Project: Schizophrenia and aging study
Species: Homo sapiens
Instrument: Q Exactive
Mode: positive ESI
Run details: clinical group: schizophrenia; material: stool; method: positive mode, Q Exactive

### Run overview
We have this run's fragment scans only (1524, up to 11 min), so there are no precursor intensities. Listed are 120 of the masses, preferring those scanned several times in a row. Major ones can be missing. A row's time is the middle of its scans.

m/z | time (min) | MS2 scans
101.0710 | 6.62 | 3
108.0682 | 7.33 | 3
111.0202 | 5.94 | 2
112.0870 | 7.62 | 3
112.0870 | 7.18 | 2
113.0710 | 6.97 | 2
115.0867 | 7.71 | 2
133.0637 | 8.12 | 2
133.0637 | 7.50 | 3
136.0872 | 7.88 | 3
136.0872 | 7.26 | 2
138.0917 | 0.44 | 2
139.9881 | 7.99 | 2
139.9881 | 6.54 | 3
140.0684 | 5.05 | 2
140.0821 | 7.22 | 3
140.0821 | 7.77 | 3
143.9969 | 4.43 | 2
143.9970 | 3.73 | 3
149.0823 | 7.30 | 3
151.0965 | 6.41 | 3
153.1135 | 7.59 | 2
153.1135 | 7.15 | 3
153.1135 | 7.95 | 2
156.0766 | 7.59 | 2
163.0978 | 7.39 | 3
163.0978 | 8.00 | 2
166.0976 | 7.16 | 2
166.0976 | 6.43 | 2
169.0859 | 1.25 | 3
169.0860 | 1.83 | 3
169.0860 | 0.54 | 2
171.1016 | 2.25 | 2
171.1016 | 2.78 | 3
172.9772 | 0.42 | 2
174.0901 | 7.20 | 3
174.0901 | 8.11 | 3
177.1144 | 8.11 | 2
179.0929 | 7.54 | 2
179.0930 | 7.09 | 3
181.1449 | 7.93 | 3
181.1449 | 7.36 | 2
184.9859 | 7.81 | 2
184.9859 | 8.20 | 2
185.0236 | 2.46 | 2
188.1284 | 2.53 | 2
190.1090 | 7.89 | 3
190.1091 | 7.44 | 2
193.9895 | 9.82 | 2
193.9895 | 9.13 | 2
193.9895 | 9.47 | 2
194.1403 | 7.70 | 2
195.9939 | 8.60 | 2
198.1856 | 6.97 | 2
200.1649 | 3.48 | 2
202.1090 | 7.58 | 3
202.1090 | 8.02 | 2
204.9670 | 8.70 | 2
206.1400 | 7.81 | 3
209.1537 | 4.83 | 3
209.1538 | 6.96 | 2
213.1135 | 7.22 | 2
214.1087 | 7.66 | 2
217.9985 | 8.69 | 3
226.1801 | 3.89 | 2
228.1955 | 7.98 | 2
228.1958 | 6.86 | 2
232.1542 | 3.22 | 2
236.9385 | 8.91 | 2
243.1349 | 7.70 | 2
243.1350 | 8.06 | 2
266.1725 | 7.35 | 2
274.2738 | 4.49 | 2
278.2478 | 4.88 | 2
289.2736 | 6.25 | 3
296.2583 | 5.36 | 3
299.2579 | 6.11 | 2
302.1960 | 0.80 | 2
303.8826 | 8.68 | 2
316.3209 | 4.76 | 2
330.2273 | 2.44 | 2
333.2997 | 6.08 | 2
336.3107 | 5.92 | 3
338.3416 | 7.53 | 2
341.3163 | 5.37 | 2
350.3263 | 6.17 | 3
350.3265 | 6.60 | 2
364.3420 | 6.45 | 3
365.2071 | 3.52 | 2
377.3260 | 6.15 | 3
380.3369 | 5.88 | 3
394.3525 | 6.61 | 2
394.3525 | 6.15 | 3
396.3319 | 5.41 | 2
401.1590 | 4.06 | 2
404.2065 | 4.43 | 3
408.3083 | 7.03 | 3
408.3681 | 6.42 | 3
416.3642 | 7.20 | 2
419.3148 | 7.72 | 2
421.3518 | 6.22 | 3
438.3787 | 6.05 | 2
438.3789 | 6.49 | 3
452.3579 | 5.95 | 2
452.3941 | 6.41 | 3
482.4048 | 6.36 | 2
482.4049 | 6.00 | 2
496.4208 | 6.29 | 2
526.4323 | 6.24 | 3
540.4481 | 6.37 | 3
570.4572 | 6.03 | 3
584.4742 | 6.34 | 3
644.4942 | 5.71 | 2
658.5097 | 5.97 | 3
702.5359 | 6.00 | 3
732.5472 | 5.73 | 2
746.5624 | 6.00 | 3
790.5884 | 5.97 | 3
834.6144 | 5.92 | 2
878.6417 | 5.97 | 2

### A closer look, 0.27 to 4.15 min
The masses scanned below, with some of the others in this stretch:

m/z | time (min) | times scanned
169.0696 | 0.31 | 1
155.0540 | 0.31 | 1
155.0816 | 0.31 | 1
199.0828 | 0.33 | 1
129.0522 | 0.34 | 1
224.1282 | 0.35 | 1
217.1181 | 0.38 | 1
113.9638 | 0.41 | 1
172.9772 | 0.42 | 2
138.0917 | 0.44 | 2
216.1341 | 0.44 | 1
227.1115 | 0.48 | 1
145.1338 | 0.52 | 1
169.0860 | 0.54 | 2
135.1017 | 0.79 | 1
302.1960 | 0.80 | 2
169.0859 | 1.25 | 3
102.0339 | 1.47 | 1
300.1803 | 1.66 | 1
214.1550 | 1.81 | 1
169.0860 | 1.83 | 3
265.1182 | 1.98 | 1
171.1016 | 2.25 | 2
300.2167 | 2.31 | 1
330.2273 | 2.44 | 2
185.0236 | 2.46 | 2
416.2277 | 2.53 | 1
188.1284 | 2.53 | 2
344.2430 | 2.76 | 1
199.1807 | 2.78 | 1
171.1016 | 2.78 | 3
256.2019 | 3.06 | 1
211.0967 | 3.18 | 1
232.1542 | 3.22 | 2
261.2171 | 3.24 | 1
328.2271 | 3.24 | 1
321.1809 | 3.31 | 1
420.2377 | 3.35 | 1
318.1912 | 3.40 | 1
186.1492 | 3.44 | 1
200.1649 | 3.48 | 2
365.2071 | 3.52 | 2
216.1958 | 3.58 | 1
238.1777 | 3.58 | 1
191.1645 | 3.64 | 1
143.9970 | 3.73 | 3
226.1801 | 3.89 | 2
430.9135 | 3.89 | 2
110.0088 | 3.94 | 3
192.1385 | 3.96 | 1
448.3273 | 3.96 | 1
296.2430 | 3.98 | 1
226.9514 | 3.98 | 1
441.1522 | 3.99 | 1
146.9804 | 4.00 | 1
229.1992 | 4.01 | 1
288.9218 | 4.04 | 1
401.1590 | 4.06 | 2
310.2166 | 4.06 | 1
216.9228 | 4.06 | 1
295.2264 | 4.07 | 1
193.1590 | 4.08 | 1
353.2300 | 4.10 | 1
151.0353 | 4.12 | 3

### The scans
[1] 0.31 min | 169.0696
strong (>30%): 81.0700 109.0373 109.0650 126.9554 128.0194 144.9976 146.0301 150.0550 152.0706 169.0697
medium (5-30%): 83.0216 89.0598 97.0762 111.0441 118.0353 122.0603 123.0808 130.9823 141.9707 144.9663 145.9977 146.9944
Small ions: 123.0808 C8H11O+, 109.0650 C7H9O+, 89.0598 C4H9O2+, 81.0700 C6H9+.

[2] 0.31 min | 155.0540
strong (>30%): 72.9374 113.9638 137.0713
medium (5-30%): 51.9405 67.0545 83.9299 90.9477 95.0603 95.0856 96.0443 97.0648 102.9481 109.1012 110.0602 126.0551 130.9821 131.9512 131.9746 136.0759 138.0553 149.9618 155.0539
Ion formula probably C3H8N4NaO2+. This spectrum alone may not be enough to confirm it. Some main peaks are unassigned, so the spectrum may be mixed.

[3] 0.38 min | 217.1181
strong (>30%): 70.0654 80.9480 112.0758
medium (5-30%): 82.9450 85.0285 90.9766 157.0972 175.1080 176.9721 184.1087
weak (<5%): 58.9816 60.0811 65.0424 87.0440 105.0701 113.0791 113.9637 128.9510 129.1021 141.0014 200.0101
[M+H]+ of C9H16N2O4; best candidate, uncertain: 2,5-Bis(acetylamino)pentanoic acid, CC(=O)NCCCC(NC(C)=O)C(=O)O. (p = 0.52).
Candidates for C9H16N2O4 [M+H]+, with the chance of each: 2,5-Bis(acetylamino)pentanoic acid, CC(=O)NCCCC(NC(C)=O)C(=O)O 52%; none of these 48%
Peaks: m/z 60.0811 C3H10N+; m/z 70.0654 C4H8N+; m/z 85.0285 C4H5O2+; m/z 105.0701 C8H9+; m/z 112.0758 C6H10NO+; m/z 129.1021 C6H13N2O+ (loss of C3H4O3); m/z 157.0972 C7H13N2O2+ (loss of C2H4O2); m/z 175.1080 C7H15N2O3+ (loss of C2H2O)

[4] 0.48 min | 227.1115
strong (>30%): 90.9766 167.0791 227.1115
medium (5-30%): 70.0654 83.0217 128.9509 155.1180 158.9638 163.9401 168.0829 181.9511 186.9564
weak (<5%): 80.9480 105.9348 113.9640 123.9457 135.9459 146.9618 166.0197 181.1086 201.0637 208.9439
Small ions: 70.0654 C4H8N+.

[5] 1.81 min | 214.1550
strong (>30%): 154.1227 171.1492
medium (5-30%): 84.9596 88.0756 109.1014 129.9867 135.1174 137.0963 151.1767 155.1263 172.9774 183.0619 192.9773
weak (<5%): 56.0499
C10H20N3O2+; most likely C10H19N3O2 as [M+H]+. No structure assigned. (p = 0.88).
Peaks: m/z 56.0499 C3H6N+; m/z 88.0756 C4H10NO+; m/z 109.1014 C8H13+; m/z 137.0963 C9H13O+ (loss of CH7N3O); m/z 154.1227 C9H16NO+ (loss of CH4N2O); m/z 171.1492 C9H19N2O+ (loss of HNCO)

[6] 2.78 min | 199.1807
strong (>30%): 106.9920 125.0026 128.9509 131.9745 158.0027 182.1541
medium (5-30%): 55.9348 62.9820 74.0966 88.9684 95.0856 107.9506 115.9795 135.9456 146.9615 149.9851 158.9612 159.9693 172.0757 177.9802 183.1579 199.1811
Ion formula probably C11H23N2O+. This ion alone may not settle the call. Some main peaks are unassigned, so the spectrum may be mixed.

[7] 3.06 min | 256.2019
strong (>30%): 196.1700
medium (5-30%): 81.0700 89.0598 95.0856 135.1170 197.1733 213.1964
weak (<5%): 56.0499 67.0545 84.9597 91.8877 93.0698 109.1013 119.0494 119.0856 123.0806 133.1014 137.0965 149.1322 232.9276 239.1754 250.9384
Formula candidates: C13H26N3O2+ 0.88. If right, neutral C13H25N3O2, [M+H]+. If C13H26N3O2+: fragments: 213.1964 C12H25N2O+, 196.1700 C12H22NO+, 135.1170 C10H15+, 123.0806 C8H11O+, 119.0494 C8H7O+, 95.0856 C7H11+, 81.0700 C6H9+. Precursor loses HNCO to 213.1964.

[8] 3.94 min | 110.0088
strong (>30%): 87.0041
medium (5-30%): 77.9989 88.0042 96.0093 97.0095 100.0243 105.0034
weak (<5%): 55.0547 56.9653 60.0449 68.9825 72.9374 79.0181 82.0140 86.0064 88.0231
Probably not a sample metabolite as such: magnesium adduct ion, MgC3H4NO2+. (p = 0.94)

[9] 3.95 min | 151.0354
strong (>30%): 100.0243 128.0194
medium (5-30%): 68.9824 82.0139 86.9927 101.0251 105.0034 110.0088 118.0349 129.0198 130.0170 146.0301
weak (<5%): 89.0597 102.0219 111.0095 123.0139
Probably not a sample metabolite as such: magnesium adduct ion, MgC5H7N2O2+. (p = 0.79)

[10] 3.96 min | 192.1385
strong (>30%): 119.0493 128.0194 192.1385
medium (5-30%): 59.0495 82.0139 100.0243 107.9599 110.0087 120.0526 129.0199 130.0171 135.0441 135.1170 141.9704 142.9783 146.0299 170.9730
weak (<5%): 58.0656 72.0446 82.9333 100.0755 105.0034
Ion formula C12H18NO+; adduct and structure open.

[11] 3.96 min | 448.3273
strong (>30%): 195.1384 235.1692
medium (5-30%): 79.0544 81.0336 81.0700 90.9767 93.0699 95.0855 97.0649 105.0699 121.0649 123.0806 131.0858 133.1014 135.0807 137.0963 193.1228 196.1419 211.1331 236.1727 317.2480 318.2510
Ion formula probably C23H46NO7+. This ion alone may not settle the call. (p = 0.70).
Peaks: m/z 79.0544 C6H7+; m/z 81.0336 C5H5O+; m/z 81.0700 C6H9+; m/z 93.0699 C7H9+; m/z 95.0855 C7H11+; m/z 97.0649 C6H9O+; m/z 105.0699 C8H9+; m/z 121.0649 C8H9O+; m/z 123.0806 C8H11O+; m/z 131.0858 C10H11+; m/z 133.1014 C10H13+; m/z 135.0807 C9H11O+; m/z 137.0963 C9H13O+; m/z 193.1228 C12H17O2+; m/z 195.1384 C12H19O2+; m/z 211.1331 C12H19O3+; m/z 235.1692 C15H23O2+; m/z 317.2480 C21H33O2+

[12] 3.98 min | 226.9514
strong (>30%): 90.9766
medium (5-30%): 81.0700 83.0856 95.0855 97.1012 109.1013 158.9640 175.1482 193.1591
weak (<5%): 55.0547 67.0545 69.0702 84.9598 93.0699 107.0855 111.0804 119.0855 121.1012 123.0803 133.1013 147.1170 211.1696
Reads as salt cluster ion. (p = 0.95)

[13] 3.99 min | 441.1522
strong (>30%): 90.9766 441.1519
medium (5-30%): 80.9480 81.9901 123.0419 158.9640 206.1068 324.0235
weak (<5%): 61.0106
Ion formula probably C22H26NaO8+.

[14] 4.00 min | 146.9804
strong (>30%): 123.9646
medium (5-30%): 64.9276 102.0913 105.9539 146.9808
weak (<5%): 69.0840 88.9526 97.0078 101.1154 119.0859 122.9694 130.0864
Reads as inorganic or metal-containing ion. (p = 0.80)

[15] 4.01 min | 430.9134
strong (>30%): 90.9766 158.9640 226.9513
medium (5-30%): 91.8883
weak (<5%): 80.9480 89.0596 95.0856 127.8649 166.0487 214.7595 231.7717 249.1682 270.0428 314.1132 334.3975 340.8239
Reads as salt cluster ion. (p = 0.84)

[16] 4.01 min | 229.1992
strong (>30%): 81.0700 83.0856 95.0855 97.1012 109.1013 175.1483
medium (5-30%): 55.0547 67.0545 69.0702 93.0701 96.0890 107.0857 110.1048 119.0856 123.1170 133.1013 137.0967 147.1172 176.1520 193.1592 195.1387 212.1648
[M+H]+ of C13H25NO2; a weak lead is 13-aminotridec-8-enoic acid, NCCCCC=CCCCCCCC(=O)O or something close to it. The selected precursor is its M+1 isotope peak. (p = 0.62)

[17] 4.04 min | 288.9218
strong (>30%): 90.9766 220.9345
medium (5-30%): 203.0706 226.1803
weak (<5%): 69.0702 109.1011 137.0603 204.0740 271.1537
Reads as inorganic or metal-containing ion. (p = 0.80)

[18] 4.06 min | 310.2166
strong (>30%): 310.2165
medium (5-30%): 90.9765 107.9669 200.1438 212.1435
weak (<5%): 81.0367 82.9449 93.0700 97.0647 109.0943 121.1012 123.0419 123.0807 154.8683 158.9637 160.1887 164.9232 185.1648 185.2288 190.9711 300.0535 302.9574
C21H28NO+; most likely C21H27NO as [M+H]+. No structure assigned.

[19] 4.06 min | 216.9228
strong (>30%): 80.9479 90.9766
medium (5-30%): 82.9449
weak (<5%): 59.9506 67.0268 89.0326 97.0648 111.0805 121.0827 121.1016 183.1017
Probably not a sample metabolite as such: salt cluster ion, C2O2ClF3Na3+. (p = 0.97)

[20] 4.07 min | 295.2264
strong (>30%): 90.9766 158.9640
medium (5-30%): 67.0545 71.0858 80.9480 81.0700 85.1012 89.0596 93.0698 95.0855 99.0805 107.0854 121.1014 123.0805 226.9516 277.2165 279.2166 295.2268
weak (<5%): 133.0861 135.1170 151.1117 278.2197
C18H31O3+; most likely C18H30O3 as [M+H]+. No structure assigned. Some main peaks are unassigned, so the spectrum may be mixed.

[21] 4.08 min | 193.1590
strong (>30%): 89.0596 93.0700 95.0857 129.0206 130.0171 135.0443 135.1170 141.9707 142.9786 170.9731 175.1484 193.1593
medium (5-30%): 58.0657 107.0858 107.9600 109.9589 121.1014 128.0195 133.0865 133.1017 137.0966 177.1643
Ion formula probably C13H21O+. Some main peaks are unassigned, so the spectrum may be mixed.

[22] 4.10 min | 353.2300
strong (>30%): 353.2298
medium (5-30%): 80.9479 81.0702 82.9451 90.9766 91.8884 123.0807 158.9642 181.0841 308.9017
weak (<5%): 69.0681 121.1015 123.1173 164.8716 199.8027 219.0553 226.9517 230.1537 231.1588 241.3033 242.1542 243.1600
Ion formula probably C18H34NaO5+. This scan alone may not settle the call.

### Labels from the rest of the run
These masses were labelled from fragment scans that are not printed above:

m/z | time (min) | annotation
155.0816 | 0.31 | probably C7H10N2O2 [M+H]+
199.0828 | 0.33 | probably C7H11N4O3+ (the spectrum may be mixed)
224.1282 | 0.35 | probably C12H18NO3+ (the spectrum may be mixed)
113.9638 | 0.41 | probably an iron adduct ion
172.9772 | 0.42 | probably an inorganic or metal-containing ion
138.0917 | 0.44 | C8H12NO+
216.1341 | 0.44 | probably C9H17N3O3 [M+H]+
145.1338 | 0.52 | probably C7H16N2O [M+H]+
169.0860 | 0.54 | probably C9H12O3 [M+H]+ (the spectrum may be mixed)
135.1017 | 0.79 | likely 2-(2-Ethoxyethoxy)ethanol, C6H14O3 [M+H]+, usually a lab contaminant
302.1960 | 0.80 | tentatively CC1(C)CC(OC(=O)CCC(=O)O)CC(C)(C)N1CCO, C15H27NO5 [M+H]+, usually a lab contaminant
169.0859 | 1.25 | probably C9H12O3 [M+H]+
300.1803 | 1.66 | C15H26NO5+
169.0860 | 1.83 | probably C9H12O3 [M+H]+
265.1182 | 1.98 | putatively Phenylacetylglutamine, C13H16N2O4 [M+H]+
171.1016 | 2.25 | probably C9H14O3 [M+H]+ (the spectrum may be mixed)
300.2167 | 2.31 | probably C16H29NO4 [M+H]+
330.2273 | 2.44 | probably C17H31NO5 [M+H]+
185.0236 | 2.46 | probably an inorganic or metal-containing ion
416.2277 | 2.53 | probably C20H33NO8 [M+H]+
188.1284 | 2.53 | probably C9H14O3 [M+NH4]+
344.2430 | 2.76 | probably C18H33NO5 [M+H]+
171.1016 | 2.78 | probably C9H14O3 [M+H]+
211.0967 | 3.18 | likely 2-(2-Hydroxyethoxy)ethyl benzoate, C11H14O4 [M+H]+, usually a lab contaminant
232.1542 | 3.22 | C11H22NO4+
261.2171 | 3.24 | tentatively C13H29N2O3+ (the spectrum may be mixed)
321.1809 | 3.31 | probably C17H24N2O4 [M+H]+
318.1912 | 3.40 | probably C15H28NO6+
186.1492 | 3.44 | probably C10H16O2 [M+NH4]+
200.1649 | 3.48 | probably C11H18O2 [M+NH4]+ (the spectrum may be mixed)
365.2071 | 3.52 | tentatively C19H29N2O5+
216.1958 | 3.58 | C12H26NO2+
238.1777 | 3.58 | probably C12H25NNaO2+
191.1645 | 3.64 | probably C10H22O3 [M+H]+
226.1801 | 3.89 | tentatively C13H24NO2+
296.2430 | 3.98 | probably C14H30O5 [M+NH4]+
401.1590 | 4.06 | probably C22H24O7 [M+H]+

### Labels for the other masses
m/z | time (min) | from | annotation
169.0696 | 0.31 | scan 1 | no label
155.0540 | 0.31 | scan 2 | tentatively C3H8N4NaO2+ (the spectrum may be mixed)
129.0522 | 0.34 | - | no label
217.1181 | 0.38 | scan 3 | tentatively 2,5-Bis(acetylamino)pentanoic acid, C9H16N2O4 [M+H]+
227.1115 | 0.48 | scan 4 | no label
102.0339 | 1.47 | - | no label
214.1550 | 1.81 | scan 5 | probably C10H19N3O2 [M+H]+
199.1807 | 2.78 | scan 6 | tentatively C11H23N2O+ (the spectrum may be mixed)
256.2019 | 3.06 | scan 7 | no label
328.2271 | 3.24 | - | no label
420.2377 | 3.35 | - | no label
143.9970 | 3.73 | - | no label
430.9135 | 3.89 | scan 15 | probably a salt cluster ion
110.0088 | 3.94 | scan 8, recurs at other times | probably a magnesium adduct ion (perhaps background, or a peak's tail)
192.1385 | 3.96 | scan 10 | probably C12H18NO+
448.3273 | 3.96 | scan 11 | tentatively C23H46NO7+
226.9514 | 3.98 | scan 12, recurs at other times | probably a salt cluster ion (perhaps background, or a peak's tail)
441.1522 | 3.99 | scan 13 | tentatively C22H26NaO8+
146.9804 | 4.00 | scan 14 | probably an inorganic or metal-containing ion
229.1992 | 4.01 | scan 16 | perhaps an isotope peak of C13H26NO2+
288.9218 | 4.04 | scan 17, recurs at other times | probably an inorganic or metal-containing ion (perhaps background, or a peak's tail)
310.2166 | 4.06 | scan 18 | probably C21H27NO [M+H]+
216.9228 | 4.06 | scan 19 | probably a salt cluster ion
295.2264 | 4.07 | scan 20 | probably C18H30O3 [M+H]+ (the spectrum may be mixed)
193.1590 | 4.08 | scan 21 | tentatively C13H21O+ (the spectrum may be mixed)
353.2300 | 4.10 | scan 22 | tentatively C18H34NaO5+
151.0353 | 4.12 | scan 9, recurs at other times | probably a magnesium adduct ion (perhaps background, or a peak's tail)